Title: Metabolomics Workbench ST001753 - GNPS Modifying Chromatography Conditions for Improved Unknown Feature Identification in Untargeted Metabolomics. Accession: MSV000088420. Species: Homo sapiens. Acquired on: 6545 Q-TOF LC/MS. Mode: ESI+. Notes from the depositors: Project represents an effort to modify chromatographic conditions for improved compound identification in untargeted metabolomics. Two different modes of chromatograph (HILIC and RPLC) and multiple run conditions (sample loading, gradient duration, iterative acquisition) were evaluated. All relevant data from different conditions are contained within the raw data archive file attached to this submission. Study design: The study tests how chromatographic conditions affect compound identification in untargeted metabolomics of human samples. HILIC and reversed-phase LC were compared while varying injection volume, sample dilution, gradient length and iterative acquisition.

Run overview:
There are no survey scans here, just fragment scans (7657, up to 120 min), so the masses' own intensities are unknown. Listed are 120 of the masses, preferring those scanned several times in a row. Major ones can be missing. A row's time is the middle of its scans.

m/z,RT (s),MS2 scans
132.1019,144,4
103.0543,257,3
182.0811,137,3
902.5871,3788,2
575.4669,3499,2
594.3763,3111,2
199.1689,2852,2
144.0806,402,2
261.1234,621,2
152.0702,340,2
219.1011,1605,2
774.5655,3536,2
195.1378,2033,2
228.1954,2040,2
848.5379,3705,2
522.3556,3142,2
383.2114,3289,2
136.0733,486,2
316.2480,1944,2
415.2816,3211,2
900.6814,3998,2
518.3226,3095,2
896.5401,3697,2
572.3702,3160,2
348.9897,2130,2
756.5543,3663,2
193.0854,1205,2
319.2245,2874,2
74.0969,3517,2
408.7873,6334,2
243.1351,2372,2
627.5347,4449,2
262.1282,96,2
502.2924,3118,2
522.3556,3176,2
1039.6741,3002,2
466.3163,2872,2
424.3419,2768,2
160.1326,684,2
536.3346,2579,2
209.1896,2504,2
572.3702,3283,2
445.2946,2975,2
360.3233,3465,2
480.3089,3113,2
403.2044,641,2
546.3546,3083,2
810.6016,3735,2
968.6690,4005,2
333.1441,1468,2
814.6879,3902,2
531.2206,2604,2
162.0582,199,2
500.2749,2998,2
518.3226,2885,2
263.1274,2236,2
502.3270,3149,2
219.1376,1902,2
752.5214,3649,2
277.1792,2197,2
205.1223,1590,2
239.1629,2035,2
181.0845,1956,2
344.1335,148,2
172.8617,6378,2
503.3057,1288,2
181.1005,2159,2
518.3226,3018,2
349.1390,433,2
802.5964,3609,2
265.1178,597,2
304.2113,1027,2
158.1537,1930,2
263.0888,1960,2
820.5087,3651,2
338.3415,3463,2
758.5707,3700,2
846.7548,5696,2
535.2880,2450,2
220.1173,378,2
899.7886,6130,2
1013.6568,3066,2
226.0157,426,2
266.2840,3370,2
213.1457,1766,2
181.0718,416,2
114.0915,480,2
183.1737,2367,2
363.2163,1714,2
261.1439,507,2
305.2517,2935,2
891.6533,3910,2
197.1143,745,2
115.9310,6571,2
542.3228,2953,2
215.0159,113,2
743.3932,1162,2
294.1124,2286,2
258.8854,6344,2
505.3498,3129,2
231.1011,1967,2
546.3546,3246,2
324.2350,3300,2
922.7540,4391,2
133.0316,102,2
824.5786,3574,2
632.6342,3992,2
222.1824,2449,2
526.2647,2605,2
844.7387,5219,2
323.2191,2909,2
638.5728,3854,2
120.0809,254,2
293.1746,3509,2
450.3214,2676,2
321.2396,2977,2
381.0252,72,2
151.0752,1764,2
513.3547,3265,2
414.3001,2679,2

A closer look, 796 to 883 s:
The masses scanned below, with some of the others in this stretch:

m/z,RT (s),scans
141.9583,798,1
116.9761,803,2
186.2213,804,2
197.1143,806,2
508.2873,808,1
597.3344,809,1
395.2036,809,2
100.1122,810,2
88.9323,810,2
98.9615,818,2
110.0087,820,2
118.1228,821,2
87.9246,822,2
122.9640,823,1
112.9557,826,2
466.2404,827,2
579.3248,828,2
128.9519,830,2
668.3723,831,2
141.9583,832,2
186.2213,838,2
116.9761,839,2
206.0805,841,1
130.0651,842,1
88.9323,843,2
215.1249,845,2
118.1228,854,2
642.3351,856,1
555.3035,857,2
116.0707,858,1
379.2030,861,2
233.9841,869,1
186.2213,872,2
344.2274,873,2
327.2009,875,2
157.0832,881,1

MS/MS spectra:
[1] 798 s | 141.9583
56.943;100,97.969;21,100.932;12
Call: Reads as inorganic or metal-containing ion.

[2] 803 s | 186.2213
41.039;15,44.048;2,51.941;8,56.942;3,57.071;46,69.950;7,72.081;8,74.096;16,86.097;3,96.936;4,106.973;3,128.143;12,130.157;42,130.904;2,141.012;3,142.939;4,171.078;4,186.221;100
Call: Ion formula probably C12H28N+. This spectrum alone may not be enough to confirm it.
Peak formulas, by exact mass: 41.039: C3H5+; 44.048: C2H6N+; 57.071: C4H9+; 72.081: C4H10N+; 74.096: C4H12N+; 86.097: C5H12N+; 128.143: C8H18N+ (C4H10 lost); 186.221: precursor

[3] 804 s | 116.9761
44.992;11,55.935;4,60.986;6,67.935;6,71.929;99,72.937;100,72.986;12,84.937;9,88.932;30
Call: Reads as inorganic or metal-containing ion.

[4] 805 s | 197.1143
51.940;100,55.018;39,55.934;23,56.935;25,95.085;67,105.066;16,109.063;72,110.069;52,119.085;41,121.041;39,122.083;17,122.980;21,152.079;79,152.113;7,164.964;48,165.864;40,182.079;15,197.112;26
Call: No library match. Formula: undetermined. Losses from the precursor: C2H5NO2 to 122.083. Small ions: 95.085 C7H11+.

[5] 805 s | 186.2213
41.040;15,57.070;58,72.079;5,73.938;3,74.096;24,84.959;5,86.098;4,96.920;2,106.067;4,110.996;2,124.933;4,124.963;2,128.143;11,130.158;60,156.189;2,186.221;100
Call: Ion formula probably C12H28N+. This spectrum alone may not be enough to confirm it.
Peak formulas, by exact mass: 57.070: C4H9+; 74.096: C4H12N+; 128.143: C8H18N+ (C4H10 lost); 130.158: C8H20N+ (C4H8 lost); 186.221: precursor

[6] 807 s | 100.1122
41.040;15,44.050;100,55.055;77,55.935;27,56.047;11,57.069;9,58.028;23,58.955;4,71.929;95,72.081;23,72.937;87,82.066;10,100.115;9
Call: Likely formula C6H13N ([M+H]+, ion C6H14N+).

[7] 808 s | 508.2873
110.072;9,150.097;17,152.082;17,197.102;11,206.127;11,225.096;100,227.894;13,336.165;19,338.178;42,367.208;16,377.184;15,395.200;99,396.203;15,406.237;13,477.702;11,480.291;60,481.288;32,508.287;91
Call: Likely formula C23H37N7O6 ([M+H]+, ion C23H38N7O6+).
Peak formulas, by exact mass: 152.082: C7H10N3O+; 197.102: C7H17O6+; 336.165: C15H22N5O4+; 338.178: C10H24N7O6+; 367.208: C16H27N6O4+; 480.291: C22H38N7O5+ (CO lost); 508.287: precursor

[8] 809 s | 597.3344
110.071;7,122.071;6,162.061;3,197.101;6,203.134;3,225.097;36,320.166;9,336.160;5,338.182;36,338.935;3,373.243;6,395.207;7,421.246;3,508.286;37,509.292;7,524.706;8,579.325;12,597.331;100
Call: Likely formula C26H44N8O8 ([M+H]+, ion C26H45N8O8+). Likely class: Polypeptides.
Peak formulas, by exact mass: 110.071: C5H8N3+; 122.071: C6H8N3+; 197.101: C7H17O6+; 320.166: C10H22N7O5+; 336.160: C10H22N7O6+; 338.182: C15H24N5O4+; 373.243: C17H33N4O5+; 508.286: C23H38N7O6+ (C3H7NO2 lost); 579.325: C26H43N8O7+ (H2O lost); 597.331: precursor

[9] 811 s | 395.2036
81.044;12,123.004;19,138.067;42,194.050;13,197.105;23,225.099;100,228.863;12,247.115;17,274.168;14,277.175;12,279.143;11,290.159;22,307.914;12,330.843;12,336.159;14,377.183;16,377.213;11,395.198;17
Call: Ion formula probably C17H27N6O5+. This scan alone may not settle the call.
Peak formulas, by exact mass: 81.044: C4H5N2+; 138.067: C8H10O2+•; 197.105: C10H15NO3+•; 225.099: C11H15NO4+•; 247.115: C7H15N6O4+; 279.143: C13H19N4O3+; 395.198: precursor

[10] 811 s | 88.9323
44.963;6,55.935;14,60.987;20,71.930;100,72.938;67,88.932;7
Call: Reads as inorganic or metal-containing ion.

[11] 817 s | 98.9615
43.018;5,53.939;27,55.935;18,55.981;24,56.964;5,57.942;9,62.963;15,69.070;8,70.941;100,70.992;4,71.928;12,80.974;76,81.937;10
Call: Reads as inorganic or metal-containing ion.

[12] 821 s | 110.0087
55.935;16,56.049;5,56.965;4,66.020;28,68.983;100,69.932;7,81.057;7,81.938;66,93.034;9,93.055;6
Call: Reads as inorganic or metal-containing ion.

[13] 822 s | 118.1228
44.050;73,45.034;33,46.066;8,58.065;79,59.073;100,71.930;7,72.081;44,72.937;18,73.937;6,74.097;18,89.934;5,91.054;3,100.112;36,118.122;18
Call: Likely N,N-Diethylethanolamine, CCN(CC)CCO (C6H15NO, [M+H]+). Likely class: Organonitrogen compounds.
Candidates for C6H15NO [M+H]+, with the chance of each: N,N-Diethylethanolamine, CCN(CC)CCO (0.80); not listed (0.20)
Peak formulas, by exact mass: 44.050: C2H6N+ (C4H10O lost); 45.034: C2H5O+ (C4H11N lost); 46.066: C2H8N+ (C4H8O lost); 58.065: C3H8N+ (C3H8O lost); 72.081: C4H10N+ (C2H6O lost); 74.097: C4H12N+ (C2H4O lost); 100.112: C6H14N+ (H2O lost); 118.122: precursor

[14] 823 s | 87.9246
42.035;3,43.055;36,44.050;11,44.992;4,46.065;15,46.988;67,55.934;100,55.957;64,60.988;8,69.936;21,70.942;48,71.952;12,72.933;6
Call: Reads as inorganic or metal-containing ion.

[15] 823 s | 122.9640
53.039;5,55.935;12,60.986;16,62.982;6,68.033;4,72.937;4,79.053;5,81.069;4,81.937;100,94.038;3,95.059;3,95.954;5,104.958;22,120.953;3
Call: Reads as inorganic or metal-containing ion.

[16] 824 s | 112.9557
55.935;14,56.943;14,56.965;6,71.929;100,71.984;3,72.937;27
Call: Reads as inorganic or metal-containing ion.

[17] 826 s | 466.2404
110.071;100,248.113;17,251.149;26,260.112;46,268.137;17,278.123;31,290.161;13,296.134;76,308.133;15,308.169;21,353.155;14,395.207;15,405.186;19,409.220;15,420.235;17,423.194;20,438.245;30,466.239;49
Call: Likely formula C20H31N7O6 ([M+H]+, ion C20H32N7O6+). Likely class: Carboxylic acids and derivatives.
Peak formulas, by exact mass: 110.071: C5H8N3+; 278.123: C12H16N5O3+; 290.161: C14H20N5O2+; 296.134: C12H18N5O4+; 308.133: C13H18N5O4+; 308.169: C14H22N5O3+; 353.155: C14H21N6O5+; 395.207: C20H25N7O2+•; 405.186: C18H25N6O5+ (C2H7NO lost); 420.235: C19H30N7O4+ (CH2O2 lost); 438.245: C19H32N7O5+ (CO lost); 466.239: precursor

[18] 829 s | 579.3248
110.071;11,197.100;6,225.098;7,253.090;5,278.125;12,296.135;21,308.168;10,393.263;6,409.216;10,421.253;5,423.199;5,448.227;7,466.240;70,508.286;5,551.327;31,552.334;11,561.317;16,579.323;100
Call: Likely formula C26H42N8O7 ([M+H]+, ion C26H43N8O7+). Likely class: Carboxylic acids and derivatives.
Peak formulas, by exact mass: 110.071: C5H8N3+; 278.125: C12H16N5O3+; 296.135: C12H18N5O4+; 308.168: C9H22N7O5+; 409.216: C13H29N8O7+; 448.227: C20H30N7O5+; 466.240: C20H32N7O6+; 508.286: C23H38N7O6+ (C3H5NO lost); 551.327: C25H43N8O6+ (CO lost); 579.323: precursor

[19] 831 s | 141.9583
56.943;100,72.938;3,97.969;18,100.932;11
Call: Reads as inorganic or metal-containing ion.

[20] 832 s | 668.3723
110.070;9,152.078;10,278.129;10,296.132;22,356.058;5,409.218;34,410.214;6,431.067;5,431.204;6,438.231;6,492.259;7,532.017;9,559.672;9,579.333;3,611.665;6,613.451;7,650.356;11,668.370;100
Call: Ion formula probably C29H50N9O9+. This scan alone may not settle the call.
Peak formulas, by exact mass: 278.129: C17H16N3O+; 296.132: C7H18N7O6+; 356.058: C10H10N7O8+; 668.370: precursor

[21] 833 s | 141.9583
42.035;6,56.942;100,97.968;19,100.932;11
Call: Reads as inorganic or metal-containing ion.

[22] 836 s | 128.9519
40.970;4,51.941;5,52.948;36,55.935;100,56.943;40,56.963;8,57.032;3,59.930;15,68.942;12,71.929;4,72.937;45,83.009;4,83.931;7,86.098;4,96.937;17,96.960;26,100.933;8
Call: Reads as inorganic or metal-containing ion.

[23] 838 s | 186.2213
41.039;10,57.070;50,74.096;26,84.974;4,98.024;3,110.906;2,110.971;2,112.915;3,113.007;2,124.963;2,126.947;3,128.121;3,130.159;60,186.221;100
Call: Ion formula probably C12H28N+. This spectrum alone may not be enough to confirm it.
Peak formulas, by exact mass: 41.039: C3H5+; 57.070: C4H9+; 74.096: C4H12N+; 130.159: C8H20N+ (C4H8 lost); 186.221: precursor

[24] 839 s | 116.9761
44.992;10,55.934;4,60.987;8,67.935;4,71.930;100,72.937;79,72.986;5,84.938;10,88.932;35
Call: Reads as inorganic or metal-containing ion.

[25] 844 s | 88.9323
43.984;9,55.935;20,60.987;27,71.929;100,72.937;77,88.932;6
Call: Reads as inorganic or metal-containing ion.

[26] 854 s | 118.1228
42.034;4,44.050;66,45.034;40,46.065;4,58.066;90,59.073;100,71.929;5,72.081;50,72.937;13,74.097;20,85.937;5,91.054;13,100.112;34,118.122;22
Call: Likely N,N-Diethylethanolamine, CCN(CC)CCO (C6H15NO, [M+H]+). Likely class: Organonitrogen compounds.
Candidates for C6H15NO [M+H]+, with the chance of each: N,N-Diethylethanolamine, CCN(CC)CCO (0.80); not listed (0.20)
Peak formulas, by exact mass: 42.034: C2H4N+; 44.050: C2H6N+ (C4H10O lost); 45.034: C2H5O+ (C4H11N lost); 58.066: C3H8N+ (C3H8O lost); 72.081: C4H10N+ (C2H6O lost); 74.097: C4H12N+ (C2H4O lost); 100.112: C6H14N+ (H2O lost); 118.122: precursor

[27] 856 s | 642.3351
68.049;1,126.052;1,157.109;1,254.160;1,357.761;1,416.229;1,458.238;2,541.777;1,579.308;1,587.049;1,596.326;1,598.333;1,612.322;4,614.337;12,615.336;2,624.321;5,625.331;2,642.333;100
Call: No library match. Formula: undetermined. Losses from the precursor: CO to 614.337, CH2O to 612.322.

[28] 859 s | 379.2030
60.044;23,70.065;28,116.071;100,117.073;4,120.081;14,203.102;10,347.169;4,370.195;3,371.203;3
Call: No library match. Formula: undetermined. Small ions: 120.081 C8H10N+, 116.071 C5H10NO2+, 70.065 C4H8N+, 60.044 C2H6NO+.

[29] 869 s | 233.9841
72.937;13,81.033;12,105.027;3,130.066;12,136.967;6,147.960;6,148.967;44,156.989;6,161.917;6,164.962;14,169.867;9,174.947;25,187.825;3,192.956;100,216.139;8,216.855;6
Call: Reads as inorganic or metal-containing ion.

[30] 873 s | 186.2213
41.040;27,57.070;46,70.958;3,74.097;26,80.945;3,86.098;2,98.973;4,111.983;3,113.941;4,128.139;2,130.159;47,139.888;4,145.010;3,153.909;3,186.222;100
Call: Ion formula probably C12H28N+. This spectrum alone may not be enough to confirm it.
Peak formulas, by exact mass: 57.070: C4H9+; 74.097: C4H12N+; 130.159: C8H20N+ (C4H8 lost); 186.222: precursor

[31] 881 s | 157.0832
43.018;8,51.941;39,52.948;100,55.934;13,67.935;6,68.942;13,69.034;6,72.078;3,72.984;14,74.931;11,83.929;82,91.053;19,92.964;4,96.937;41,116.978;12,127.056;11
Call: Reads as inorganic or metal-containing ion.

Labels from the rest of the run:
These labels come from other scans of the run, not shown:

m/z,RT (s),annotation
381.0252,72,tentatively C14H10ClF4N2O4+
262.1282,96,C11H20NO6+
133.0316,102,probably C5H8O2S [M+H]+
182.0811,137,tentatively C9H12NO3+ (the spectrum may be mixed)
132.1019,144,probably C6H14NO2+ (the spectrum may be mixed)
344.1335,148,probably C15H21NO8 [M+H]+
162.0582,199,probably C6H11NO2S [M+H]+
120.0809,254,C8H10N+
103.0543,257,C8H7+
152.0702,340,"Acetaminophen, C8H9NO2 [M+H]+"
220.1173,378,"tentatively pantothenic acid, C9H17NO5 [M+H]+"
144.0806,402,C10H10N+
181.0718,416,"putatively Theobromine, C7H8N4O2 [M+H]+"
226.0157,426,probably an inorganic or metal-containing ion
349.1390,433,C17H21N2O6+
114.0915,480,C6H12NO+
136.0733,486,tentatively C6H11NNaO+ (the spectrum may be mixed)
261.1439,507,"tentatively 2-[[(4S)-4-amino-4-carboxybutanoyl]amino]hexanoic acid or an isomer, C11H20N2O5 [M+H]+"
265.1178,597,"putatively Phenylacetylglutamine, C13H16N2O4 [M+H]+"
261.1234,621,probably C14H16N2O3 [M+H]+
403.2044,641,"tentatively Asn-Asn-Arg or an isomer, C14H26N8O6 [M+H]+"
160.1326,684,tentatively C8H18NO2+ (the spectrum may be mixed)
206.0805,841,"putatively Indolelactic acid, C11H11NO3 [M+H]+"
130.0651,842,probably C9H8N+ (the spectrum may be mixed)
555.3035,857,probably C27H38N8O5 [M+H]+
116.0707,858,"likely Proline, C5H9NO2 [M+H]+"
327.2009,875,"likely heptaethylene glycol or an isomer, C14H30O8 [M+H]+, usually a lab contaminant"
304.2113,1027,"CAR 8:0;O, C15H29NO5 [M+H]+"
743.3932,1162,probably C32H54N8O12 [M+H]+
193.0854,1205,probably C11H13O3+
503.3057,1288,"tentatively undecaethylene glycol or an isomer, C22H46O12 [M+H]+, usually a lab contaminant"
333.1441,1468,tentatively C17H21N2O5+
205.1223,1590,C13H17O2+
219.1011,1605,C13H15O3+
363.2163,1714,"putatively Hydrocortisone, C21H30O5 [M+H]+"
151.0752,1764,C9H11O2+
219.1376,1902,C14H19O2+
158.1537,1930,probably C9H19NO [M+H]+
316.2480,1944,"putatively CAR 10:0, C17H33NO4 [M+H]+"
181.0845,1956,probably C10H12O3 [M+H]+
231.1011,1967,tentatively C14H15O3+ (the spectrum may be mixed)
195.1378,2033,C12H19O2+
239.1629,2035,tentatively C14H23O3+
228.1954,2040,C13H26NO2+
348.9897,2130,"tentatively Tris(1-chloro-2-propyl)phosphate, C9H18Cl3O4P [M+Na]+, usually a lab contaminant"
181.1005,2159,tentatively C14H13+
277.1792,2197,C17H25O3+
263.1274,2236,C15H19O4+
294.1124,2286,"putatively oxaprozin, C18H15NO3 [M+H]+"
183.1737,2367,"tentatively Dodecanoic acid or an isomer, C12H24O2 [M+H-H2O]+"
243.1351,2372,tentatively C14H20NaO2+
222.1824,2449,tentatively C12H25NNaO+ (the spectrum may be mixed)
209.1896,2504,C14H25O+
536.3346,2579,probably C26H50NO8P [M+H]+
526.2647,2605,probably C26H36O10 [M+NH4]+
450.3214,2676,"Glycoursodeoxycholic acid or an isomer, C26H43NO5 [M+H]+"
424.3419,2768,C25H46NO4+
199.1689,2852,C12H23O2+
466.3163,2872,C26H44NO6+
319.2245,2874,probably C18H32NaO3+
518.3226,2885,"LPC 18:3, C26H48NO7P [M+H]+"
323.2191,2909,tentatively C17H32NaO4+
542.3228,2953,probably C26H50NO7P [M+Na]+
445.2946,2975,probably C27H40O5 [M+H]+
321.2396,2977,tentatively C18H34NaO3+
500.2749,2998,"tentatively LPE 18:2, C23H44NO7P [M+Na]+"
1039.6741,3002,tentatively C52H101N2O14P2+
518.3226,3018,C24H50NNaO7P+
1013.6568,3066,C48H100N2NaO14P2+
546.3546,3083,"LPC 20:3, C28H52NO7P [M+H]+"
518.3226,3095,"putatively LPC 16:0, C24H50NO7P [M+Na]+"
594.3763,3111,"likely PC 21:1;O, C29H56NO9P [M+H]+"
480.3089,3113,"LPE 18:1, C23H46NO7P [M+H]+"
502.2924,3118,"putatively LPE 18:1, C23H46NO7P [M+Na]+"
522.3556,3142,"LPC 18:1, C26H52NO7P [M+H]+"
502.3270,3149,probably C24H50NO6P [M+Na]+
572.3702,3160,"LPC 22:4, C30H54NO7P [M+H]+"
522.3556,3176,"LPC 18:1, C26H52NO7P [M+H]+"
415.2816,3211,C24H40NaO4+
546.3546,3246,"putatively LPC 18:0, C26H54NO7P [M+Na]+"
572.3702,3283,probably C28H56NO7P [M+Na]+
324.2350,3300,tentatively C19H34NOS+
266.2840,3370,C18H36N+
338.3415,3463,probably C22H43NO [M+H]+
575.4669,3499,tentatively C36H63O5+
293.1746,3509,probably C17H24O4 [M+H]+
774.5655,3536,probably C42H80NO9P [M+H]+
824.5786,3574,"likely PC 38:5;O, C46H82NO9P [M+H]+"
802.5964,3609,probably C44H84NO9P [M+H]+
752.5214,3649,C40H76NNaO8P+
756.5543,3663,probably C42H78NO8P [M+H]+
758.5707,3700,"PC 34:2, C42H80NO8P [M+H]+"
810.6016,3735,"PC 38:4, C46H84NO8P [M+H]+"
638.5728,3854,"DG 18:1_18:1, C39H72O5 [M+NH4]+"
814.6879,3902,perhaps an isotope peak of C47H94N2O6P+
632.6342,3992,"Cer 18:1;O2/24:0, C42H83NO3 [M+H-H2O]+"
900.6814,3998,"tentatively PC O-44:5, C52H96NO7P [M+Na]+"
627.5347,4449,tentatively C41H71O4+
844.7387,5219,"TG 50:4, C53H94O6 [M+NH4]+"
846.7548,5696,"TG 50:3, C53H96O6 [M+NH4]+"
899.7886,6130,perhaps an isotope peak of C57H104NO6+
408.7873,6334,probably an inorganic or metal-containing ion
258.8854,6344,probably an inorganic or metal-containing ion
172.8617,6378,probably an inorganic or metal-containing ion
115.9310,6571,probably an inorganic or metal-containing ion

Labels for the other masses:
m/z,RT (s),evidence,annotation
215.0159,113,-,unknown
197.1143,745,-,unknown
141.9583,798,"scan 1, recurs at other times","probably an inorganic or metal-containing ion (perhaps background, or a peak's tail)"
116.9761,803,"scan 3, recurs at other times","probably an inorganic or metal-containing ion (perhaps background, or a peak's tail)"
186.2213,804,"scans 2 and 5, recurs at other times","tentatively C12H28N+ (perhaps background, or a peak's tail)"
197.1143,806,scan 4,unknown
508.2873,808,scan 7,probably C23H37N7O6 [M+H]+
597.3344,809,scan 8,probably C26H44N8O8 [M+H]+
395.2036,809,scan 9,tentatively C17H27N6O5+
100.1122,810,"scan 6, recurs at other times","probably C6H13N [M+H]+ (perhaps background, or a peak's tail)"
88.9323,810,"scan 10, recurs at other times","probably an inorganic or metal-containing ion (perhaps background, or a peak's tail)"
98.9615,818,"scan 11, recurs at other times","probably an inorganic or metal-containing ion (perhaps background, or a peak's tail)"
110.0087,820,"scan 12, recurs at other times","probably an inorganic or metal-containing ion (perhaps background, or a peak's tail)"
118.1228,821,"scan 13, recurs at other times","likely N,N-Diethylethanolamine, C6H15NO [M+H]+, usually a lab contaminant (perhaps background, or a peak's tail)"
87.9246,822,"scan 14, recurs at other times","probably an inorganic or metal-containing ion (perhaps background, or a peak's tail)"
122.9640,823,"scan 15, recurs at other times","probably an inorganic or metal-containing ion (perhaps background, or a peak's tail)"
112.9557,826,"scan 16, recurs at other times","probably an inorganic or metal-containing ion (perhaps background, or a peak's tail)"
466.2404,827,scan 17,probably C20H31N7O6 [M+H]+
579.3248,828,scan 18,probably C26H42N8O7 [M+H]+
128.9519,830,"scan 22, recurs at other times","probably an inorganic or metal-containing ion (perhaps background, or a peak's tail)"
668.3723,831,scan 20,tentatively C29H50N9O9+
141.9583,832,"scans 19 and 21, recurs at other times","probably an inorganic or metal-containing ion (perhaps background, or a peak's tail)"
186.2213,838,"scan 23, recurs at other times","tentatively C12H28N+ (perhaps background, or a peak's tail)"
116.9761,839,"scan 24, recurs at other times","probably an inorganic or metal-containing ion (perhaps background, or a peak's tail)"
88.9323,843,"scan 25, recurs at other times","probably an inorganic or metal-containing ion (perhaps background, or a peak's tail)"
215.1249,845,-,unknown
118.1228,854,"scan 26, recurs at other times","likely N,N-Diethylethanolamine, C6H15NO [M+H]+, usually a lab contaminant (perhaps background, or a peak's tail)"
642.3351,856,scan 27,unknown
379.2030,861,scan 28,unknown
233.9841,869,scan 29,probably an inorganic or metal-containing ion
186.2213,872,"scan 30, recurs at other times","tentatively C12H28N+ (perhaps background, or a peak's tail)"
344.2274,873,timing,"probably [M+NH4]+ of the molecule that gives 327.2009 (likely heptaethylene glycol or an isomer), usually a lab contaminant"
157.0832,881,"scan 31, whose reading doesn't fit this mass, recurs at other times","unknown (perhaps background, or a peak's tail)"
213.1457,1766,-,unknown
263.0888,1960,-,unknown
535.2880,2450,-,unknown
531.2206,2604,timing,probably [M+Na]+ of the molecule that gives 526.2647 (C26H36O10)
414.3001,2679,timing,probably [M+H-2H2O]+ of the molecule that gives 450.3214 (Glycoursodeoxycholic acid or an isomer)
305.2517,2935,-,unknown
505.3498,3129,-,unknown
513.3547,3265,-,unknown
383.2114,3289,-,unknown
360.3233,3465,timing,probably [M+Na]+ of the molecule that gives 338.3415 (C22H43NO)
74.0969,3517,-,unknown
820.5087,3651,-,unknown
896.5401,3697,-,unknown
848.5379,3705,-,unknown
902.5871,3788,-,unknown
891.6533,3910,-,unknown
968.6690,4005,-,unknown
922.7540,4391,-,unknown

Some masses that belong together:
- At 875 s, 2 masses probably come from one molecule, likely heptaethylene glycol or an isomer (C14H30O8), usually a lab contaminant: 327.2009 [M+H]+ and 344.2274 [M+NH4]+.
- At 2605 s, 2 masses probably come from one molecule, C26H36O10: 526.2647 [M+NH4]+ and 531.2206 [M+Na]+.
- At 2676 s, 2 masses probably come from one molecule, Glycoursodeoxycholic acid or an isomer (C26H43NO5): 450.3214 [M+H]+ and 414.3001 [M+H-2H2O]+.
- At 3463 s, 2 masses probably come from one molecule, C22H43NO: 338.3415 [M+H]+ and 360.3233 [M+Na]+.